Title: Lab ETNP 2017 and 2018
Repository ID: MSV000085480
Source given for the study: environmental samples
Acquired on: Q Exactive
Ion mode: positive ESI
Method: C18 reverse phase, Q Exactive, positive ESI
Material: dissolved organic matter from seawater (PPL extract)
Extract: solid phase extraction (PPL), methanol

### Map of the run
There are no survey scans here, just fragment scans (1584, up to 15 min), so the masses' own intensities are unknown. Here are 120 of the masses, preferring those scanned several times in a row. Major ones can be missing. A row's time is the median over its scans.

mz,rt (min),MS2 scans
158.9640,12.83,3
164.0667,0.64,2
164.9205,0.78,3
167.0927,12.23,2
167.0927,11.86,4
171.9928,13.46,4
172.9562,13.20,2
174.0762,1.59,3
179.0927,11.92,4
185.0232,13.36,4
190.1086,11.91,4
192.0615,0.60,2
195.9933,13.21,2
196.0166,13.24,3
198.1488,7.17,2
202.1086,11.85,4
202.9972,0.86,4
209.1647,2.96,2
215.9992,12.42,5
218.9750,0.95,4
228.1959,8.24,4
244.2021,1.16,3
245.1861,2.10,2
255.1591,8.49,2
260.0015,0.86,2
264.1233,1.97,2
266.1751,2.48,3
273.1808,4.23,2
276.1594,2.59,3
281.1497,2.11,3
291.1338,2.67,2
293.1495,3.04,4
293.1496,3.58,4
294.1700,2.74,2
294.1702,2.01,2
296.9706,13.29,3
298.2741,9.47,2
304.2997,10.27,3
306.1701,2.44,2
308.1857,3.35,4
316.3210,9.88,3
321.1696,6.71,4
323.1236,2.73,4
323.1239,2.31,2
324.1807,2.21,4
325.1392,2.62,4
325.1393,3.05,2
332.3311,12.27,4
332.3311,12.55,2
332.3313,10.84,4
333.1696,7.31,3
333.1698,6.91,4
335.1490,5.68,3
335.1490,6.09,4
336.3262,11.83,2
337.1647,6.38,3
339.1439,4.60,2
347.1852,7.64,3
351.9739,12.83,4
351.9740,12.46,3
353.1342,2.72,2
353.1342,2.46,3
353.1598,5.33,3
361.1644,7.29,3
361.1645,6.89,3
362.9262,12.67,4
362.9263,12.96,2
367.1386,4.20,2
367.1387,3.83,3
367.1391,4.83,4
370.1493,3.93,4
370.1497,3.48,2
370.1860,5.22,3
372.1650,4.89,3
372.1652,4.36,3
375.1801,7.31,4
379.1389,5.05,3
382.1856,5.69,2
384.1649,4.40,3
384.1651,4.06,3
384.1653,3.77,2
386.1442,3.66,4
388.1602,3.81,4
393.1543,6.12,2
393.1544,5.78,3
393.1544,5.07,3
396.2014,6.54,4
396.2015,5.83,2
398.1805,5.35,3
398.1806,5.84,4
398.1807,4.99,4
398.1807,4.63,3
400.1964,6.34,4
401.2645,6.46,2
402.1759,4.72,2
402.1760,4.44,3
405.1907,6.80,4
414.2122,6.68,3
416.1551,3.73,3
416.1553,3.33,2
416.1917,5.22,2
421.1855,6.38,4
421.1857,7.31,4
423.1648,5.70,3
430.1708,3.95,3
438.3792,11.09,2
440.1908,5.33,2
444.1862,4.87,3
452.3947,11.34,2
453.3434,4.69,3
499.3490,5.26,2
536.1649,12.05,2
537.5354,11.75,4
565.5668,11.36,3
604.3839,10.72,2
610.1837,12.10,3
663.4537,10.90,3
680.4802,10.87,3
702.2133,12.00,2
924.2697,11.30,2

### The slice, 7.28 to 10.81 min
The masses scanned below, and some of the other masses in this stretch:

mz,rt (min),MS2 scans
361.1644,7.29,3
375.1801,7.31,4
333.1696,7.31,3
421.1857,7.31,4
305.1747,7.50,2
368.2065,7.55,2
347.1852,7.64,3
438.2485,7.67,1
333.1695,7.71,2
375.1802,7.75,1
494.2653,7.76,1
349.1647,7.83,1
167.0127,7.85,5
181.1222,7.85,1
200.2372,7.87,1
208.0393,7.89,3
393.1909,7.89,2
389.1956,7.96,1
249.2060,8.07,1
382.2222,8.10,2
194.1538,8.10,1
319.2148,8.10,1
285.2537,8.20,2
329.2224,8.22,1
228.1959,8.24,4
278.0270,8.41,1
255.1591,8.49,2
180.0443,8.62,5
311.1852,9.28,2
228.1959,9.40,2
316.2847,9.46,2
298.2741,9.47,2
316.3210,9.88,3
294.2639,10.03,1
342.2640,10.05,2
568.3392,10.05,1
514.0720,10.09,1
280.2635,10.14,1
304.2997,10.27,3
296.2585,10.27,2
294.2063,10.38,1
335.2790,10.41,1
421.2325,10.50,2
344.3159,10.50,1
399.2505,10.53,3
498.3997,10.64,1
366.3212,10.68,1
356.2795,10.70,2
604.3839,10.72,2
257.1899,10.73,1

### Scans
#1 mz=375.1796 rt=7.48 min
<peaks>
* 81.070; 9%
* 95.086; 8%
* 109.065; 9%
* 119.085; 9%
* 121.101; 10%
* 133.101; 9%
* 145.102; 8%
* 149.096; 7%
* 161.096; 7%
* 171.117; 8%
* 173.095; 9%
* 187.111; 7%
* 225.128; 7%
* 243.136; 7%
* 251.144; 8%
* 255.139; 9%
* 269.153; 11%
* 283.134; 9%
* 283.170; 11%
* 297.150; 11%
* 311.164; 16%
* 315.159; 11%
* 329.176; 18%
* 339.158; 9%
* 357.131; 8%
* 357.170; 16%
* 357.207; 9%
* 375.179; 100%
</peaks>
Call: The ion is C21H27O6+.
Peak formulas, by exact mass:
m/z 81.070 C6H9+
m/z 95.086 C7H11+
m/z 109.065 C7H9O+
m/z 119.085 C9H11+
m/z 121.101 C9H13+
m/z 133.101 C10H13+
m/z 145.102 C11H13+
m/z 149.096 C10H13O+
m/z 161.096 C11H13O+
m/z 171.117 C13H15+
m/z 187.111 C13H15O+
m/z 225.128 C16H17O+
m/z 251.144 C18H19O+
m/z 269.153 C18H21O2+
m/z 283.134 C18H19O3+ (loss of C3H8O3)
m/z 283.170 C19H23O2+ (loss of C2H4O4)
m/z 297.150 C19H21O3+ (loss of C2H6O3)
m/z 311.164 C20H23O3+ (loss of CH2O2 + H2O)
m/z 315.159 C19H23O4+ (loss of C2H4O2)
m/z 339.158 C21H23O4+ (loss of 2 H2O)
m/z 357.170 C21H25O5+ (loss of H2O)
m/z 375.179 C21H27O6+ (precursor)

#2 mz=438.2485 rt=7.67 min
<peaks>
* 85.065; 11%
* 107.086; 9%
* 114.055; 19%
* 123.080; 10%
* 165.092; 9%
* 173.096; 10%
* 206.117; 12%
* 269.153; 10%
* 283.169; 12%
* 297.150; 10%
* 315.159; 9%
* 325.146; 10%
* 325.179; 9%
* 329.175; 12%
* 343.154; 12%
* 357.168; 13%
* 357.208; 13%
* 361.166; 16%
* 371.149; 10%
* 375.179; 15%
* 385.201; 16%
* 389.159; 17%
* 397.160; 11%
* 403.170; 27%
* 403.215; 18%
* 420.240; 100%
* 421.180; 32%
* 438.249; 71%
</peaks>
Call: The ion is C23H36NO7+.

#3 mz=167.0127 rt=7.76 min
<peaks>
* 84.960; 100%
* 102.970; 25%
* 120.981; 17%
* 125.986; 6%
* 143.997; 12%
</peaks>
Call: Likely inorganic or metal-containing ion.

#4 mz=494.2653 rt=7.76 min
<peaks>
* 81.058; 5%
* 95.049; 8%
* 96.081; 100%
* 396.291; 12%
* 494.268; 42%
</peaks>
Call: Formula candidates: C28H36N3O5+ 0.69. Top candidate: [M+H]+ of C28H35N3O5. If C28H36N3O5+: fragments: 96.081 C6H10N+, 95.049 C6H7O+.

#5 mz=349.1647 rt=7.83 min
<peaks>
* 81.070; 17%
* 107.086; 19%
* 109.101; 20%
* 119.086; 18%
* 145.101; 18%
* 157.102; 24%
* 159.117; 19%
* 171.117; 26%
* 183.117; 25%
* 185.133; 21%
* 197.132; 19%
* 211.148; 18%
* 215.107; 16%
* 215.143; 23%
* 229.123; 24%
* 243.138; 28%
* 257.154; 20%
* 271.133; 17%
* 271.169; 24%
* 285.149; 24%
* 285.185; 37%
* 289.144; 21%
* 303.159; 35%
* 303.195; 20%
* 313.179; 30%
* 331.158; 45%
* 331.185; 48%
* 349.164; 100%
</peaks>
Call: Ion C19H25O6+, likely [M+H]+ of C19H24O6; structure open.
Peak formulas, by exact mass:
m/z 81.070 C6H9+
m/z 107.086 C8H11+
m/z 109.101 C8H13+
m/z 119.086 C9H11+
m/z 145.101 C11H13+
m/z 157.102 C12H13+
m/z 159.117 C12H15+
m/z 171.117 C13H15+
m/z 183.117 C14H15+
m/z 185.133 C14H17+
m/z 197.132 C15H17+
m/z 211.148 C16H19+
m/z 215.107 C14H15O2+
m/z 215.143 C15H19O+
m/z 229.123 C15H17O2+
m/z 243.138 C16H19O2+
m/z 257.154 C17H21O2+ (loss of C2H4O4)
m/z 271.133 C17H19O3+ (loss of C2H6O3)
m/z 271.169 C18H23O2+ (loss of CH2O4)
m/z 285.149 C18H21O3+ (loss of CH2O2 + H2O)
m/z 289.144 C17H21O4+ (loss of C2H4O2)
m/z 303.159 C18H23O4+ (loss of CH2O2)
m/z 349.164 C19H25O6+ (precursor)

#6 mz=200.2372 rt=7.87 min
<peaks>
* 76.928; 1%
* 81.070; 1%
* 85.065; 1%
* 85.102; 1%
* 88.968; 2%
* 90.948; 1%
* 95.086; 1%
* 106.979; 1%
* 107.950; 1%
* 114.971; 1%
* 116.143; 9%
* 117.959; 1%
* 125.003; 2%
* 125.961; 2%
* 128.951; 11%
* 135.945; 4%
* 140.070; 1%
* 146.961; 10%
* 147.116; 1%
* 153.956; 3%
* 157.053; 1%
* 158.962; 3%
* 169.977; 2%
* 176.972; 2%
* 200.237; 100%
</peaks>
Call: Ion formula probably C13H30N+. This spectrum alone may not be enough to confirm it.

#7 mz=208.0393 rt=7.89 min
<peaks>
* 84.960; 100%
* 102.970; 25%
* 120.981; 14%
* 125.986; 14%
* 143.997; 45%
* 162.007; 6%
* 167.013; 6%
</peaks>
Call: Probably not a sample metabolite as such: calcium adduct ion, CaC7H10N3O2+.

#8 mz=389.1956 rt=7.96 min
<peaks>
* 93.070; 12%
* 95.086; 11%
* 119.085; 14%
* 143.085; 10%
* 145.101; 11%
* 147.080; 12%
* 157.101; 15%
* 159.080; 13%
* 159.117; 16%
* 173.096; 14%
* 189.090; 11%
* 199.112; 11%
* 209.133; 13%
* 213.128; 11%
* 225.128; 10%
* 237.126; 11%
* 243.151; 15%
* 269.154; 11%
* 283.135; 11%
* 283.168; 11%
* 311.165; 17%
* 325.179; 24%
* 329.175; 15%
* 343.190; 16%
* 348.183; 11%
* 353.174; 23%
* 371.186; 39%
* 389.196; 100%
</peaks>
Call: Ion C22H29O6+, likely [M+H]+ of C22H28O6; structure open.
Peak formulas, by exact mass:
m/z 93.070 C7H9+
m/z 95.086 C7H11+
m/z 119.085 C9H11+
m/z 143.085 C11H11+
m/z 145.101 C11H13+
m/z 147.080 C10H11O+
m/z 157.101 C12H13+
m/z 159.080 C11H11O+
m/z 159.117 C12H15+
m/z 173.096 C12H13O+
m/z 189.090 C12H13O2+
m/z 199.112 C14H15O+
m/z 209.133 C16H17+
m/z 213.128 C15H17O+
m/z 225.128 C16H17O+
m/z 269.154 C18H21O2+
m/z 311.165 C20H23O3+ (loss of C2H6O3)
m/z 329.175 C20H25O4+ (loss of C2H4O2)
m/z 343.190 C21H27O4+ (loss of CH2O2)
m/z 353.174 C22H25O4+ (loss of 2 H2O)
m/z 371.186 C22H27O5+ (loss of H2O)
m/z 389.196 C22H29O6+ (precursor)
Chance of each structure for C22H28O6 [M+H]+:
0.30 Quassin, COC1=CC(C)C2CC3OC(=O)CC4C(C)=C(OC)C(=O)C(C2(C)C1=O)C34C
0.08 COC1=CC(C)C2CC3OC(=O)C=C4C(C)C5OCOC5C(C43C)C2(C)C1=O
0.04 CC(=O)CC1C2=C(O)CC(CC(O)CC3C=CC4C(=O)C(C)CC4C31)C(=O)O2
0.04 CC(C)C1(C)CC2OC23C2(C)CCC4=C(COC4=O)C2CC2OC23C1(O)C=O
0.03 COC1=CC(C)C2CC3OC(=O)CC4C(C)=C(CO)C(=O)C(C2(C)C1=O)C34C
0.51 something else

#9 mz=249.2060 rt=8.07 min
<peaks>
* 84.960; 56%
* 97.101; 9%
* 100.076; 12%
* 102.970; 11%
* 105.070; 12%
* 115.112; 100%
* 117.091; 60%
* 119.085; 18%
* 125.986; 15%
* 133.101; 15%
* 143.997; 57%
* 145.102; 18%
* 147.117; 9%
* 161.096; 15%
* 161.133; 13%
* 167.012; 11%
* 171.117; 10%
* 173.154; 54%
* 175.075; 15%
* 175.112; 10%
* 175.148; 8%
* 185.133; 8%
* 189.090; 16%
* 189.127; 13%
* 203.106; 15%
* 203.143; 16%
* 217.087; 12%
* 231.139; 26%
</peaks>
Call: Ion C13H29O4+, likely [M+H]+ of C13H28O4; structure open.

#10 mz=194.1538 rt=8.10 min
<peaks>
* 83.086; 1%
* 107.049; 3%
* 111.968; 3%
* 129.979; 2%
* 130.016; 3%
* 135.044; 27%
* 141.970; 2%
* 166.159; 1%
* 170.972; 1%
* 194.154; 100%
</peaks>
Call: Ion formula probably C12H20NO+.

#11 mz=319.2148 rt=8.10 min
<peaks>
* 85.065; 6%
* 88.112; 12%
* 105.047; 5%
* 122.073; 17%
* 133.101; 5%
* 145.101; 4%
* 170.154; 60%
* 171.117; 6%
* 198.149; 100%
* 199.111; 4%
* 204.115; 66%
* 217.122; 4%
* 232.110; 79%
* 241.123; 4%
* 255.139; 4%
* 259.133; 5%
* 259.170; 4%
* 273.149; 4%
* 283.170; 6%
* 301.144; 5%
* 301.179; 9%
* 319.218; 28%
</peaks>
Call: Small ions: 171.117 C13H15+, 170.154 C10H20NO+, 88.112 C5H14N+, 85.065 C5H9O+.

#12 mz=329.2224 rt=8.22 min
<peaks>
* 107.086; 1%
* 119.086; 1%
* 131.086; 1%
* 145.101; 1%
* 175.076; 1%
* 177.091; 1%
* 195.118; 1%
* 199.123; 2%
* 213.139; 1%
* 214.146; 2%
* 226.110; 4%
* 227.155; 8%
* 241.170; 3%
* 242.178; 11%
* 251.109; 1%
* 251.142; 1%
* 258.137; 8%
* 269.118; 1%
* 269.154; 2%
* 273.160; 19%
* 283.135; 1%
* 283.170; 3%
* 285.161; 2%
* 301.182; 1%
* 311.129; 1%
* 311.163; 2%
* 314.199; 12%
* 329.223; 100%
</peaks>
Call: Ion C20H29N2O2+, likely [M+H]+ of C20H28N2O2; structure open.
Peak formulas, by exact mass:
m/z 107.086 C8H11+
m/z 119.086 C9H11+
m/z 131.086 C10H11+
m/z 145.101 C11H13+
m/z 175.076 C11H11O2+
m/z 177.091 C11H13O2+
m/z 195.118 C15H15+
m/z 199.123 C13H15N2+
m/z 213.139 C14H17N2+
m/z 214.146 C14H18N2+•
m/z 226.110 C14H14N2O+•
m/z 227.155 C15H19N2+
m/z 241.170 C16H21N2+ (loss of C4H8O2)
m/z 242.178 C16H22N2+•
m/z 258.137 C15H18N2O2+•
m/z 269.154 C18H21O2+ (loss of C2H8N2)
m/z 273.160 C16H21N2O2+ (loss of C4H8)
m/z 285.161 C17H21N2O2+ (loss of C3H8)
m/z 314.199 C19H26N2O2+•
m/z 329.223 C20H29N2O2+ (precursor)

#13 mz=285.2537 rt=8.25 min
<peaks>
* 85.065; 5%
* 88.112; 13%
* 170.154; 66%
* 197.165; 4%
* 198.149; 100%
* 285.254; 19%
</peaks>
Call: Tentatively N,N'-dipentylhexanediamide, CCCCCNC(=O)CCCCC(=O)NCCCCC (C16H32N2O2, [M+H]+).
Peak formulas, by exact mass:
m/z 85.065 C5H9O+
m/z 88.112 C5H14N+
m/z 170.154 C10H20NO+
m/z 197.165 C11H21N2O+ (loss of C5H12O)
m/z 198.149 C11H20NO2+ (loss of C5H13N)
m/z 285.254 C16H33N2O2+ (precursor)
Chance of each structure for C16H32N2O2 [M+H]+:
0.57 N,N'-dipentylhexanediamide, CCCCCNC(=O)CCCCC(=O)NCCCCC
0.06 N,N'-bis(3-methylbutyl)hexanediamide, CC(C)CCNC(=O)CCCCC(=O)NCCC(C)C
0.37 something else

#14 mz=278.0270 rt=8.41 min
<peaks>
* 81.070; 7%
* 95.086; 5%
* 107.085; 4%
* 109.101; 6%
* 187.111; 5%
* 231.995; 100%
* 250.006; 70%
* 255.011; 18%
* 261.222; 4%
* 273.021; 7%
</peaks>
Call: Likely metal adduct ion.

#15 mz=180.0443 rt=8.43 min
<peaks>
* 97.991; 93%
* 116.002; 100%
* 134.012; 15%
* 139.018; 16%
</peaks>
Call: Probably not a sample metabolite as such: calcium adduct ion, CaC6H10N3O+.

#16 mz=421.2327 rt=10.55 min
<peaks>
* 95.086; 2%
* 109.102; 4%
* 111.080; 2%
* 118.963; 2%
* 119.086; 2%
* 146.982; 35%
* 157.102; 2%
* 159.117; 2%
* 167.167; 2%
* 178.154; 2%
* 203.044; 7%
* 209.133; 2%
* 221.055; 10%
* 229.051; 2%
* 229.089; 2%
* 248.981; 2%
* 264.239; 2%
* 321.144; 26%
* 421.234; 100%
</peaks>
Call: Ion C18H39NaO7P+, likely [M+Na]+ of C18H39O7P; structure open.
Peak formulas, by exact mass:
m/z 95.086 C7H11+
m/z 109.102 C8H13+
m/z 111.080 C7H11O+
m/z 119.086 C9H11+
m/z 146.982 C2H5NaO4P+
m/z 157.102 C12H13+
m/z 159.117 C12H15+
m/z 203.044 C6H13NaO4P+
m/z 209.133 C16H17+
m/z 221.055 C6H15NaO5P+
m/z 321.144 C12H27NaO6P+
m/z 421.234 C18H39NaO7P+ (precursor)
Chance of each structure for C18H39O7P [M+Na]+:
0.17 Tri(butoxyethyl)phosphate, CCCCOCCOP(=O)(OCCOCCCC)OCCOCCCC
0.83 something else

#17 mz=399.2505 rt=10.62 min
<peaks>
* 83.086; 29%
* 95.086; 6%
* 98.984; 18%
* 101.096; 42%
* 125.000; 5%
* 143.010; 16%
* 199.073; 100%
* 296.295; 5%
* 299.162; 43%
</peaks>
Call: [M+H]+ of C18H39O7P. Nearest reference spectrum Tri(butoxyethyl)phosphate, C(C)CCOCCOP(=O)(OCCOCCCC)OCCOCCCC; the fit is partial, so an isomer is as likely.
Peak formulas, by exact mass:
m/z 83.086 C6H11+
m/z 98.984 H4O4P+
m/z 101.096 C6H13O+
m/z 125.000 C2H6O4P+
m/z 143.010 C2H8O5P+
m/z 199.073 C6H16O5P+
m/z 299.162 C12H28O6P+

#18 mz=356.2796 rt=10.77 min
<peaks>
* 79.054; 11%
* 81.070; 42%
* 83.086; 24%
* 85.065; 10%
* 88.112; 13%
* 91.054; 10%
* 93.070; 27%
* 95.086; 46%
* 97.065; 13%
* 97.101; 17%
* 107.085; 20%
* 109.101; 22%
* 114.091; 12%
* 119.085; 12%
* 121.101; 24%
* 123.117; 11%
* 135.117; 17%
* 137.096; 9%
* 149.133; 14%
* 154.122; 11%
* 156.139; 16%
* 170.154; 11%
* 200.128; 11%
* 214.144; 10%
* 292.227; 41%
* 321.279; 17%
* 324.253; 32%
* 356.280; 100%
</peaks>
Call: The ion is C20H38NO4+.
Peak formulas, by exact mass:
m/z 79.054 C6H7+
m/z 81.070 C6H9+
m/z 83.086 C6H11+
m/z 85.065 C5H9O+
m/z 88.112 C5H14N+
m/z 91.054 C7H7+
m/z 93.070 C7H9+
m/z 95.086 C7H11+
m/z 97.065 C6H9O+
m/z 97.101 C7H13+
m/z 107.085 C8H11+
m/z 109.101 C8H13+
m/z 114.091 C6H12NO+
m/z 119.085 C9H11+
m/z 121.101 C9H13+
m/z 123.117 C9H15+
m/z 135.117 C10H15+
m/z 137.096 C9H13O+
m/z 149.133 C11H17+
m/z 154.122 C9H16NO+
m/z 156.139 C9H18NO+
m/z 170.154 C10H20NO+
m/z 200.128 C10H18NO3+
m/z 214.144 C11H20NO3+
m/z 292.227 C18H30NO2+
m/z 324.253 C19H34NO3+ (loss of CH4O)
m/z 356.280 C20H38NO4+ (precursor)

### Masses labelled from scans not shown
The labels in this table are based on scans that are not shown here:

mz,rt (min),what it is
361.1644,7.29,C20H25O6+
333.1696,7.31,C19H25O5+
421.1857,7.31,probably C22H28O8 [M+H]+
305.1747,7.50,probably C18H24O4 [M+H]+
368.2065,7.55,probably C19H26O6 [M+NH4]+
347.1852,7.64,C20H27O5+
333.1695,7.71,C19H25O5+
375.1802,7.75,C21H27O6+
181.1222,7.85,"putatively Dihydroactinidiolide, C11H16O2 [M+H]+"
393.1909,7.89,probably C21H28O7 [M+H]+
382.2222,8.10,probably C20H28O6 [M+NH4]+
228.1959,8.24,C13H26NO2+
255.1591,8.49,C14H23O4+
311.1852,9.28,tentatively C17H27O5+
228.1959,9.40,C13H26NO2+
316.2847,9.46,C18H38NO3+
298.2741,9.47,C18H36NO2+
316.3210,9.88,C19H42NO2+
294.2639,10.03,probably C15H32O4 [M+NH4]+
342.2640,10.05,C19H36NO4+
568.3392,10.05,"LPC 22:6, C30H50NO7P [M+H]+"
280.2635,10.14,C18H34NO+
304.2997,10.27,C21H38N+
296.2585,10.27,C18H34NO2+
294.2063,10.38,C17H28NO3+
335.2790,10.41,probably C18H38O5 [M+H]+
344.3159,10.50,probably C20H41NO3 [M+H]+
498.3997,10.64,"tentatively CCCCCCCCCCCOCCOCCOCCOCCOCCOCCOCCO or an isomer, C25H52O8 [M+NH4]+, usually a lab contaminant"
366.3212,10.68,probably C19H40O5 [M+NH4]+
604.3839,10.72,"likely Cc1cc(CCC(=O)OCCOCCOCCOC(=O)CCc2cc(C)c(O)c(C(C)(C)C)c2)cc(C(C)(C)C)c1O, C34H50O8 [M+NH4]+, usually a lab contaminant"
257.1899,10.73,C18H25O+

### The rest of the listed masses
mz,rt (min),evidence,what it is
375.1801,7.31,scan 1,C21H27O6+
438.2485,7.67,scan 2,probably C23H36NO7+
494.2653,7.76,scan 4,unknown
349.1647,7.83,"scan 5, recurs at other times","probably C19H24O6 [M+H]+ (perhaps background, or a peak's tail)"
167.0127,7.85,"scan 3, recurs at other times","probably an inorganic or metal-containing ion (perhaps background, or a peak's tail)"
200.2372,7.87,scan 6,tentatively C13H30N+
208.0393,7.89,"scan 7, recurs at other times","probably a calcium adduct ion (perhaps background, or a peak's tail)"
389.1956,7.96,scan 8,probably C22H28O6 [M+H]+
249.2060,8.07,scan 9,probably C13H28O4 [M+H]+
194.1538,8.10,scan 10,tentatively C12H20NO+
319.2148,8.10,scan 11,unknown
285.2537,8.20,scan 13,"tentatively N,N'-dipentylhexanediamide, C16H32N2O2 [M+H]+, usually a lab contaminant"
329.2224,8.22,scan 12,probably C20H28N2O2 [M+H]+
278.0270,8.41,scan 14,probably a metal adduct ion
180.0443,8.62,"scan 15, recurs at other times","probably a calcium adduct ion (perhaps background, or a peak's tail)"
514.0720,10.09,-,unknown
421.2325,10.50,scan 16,probably C18H39O7P [M+Na]+
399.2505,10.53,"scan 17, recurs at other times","tentatively Tri(butoxyethyl)phosphate or an isomer, C18H39O7P [M+H]+, usually a lab contaminant (perhaps background, or a peak's tail)"
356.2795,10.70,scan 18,C20H38NO4+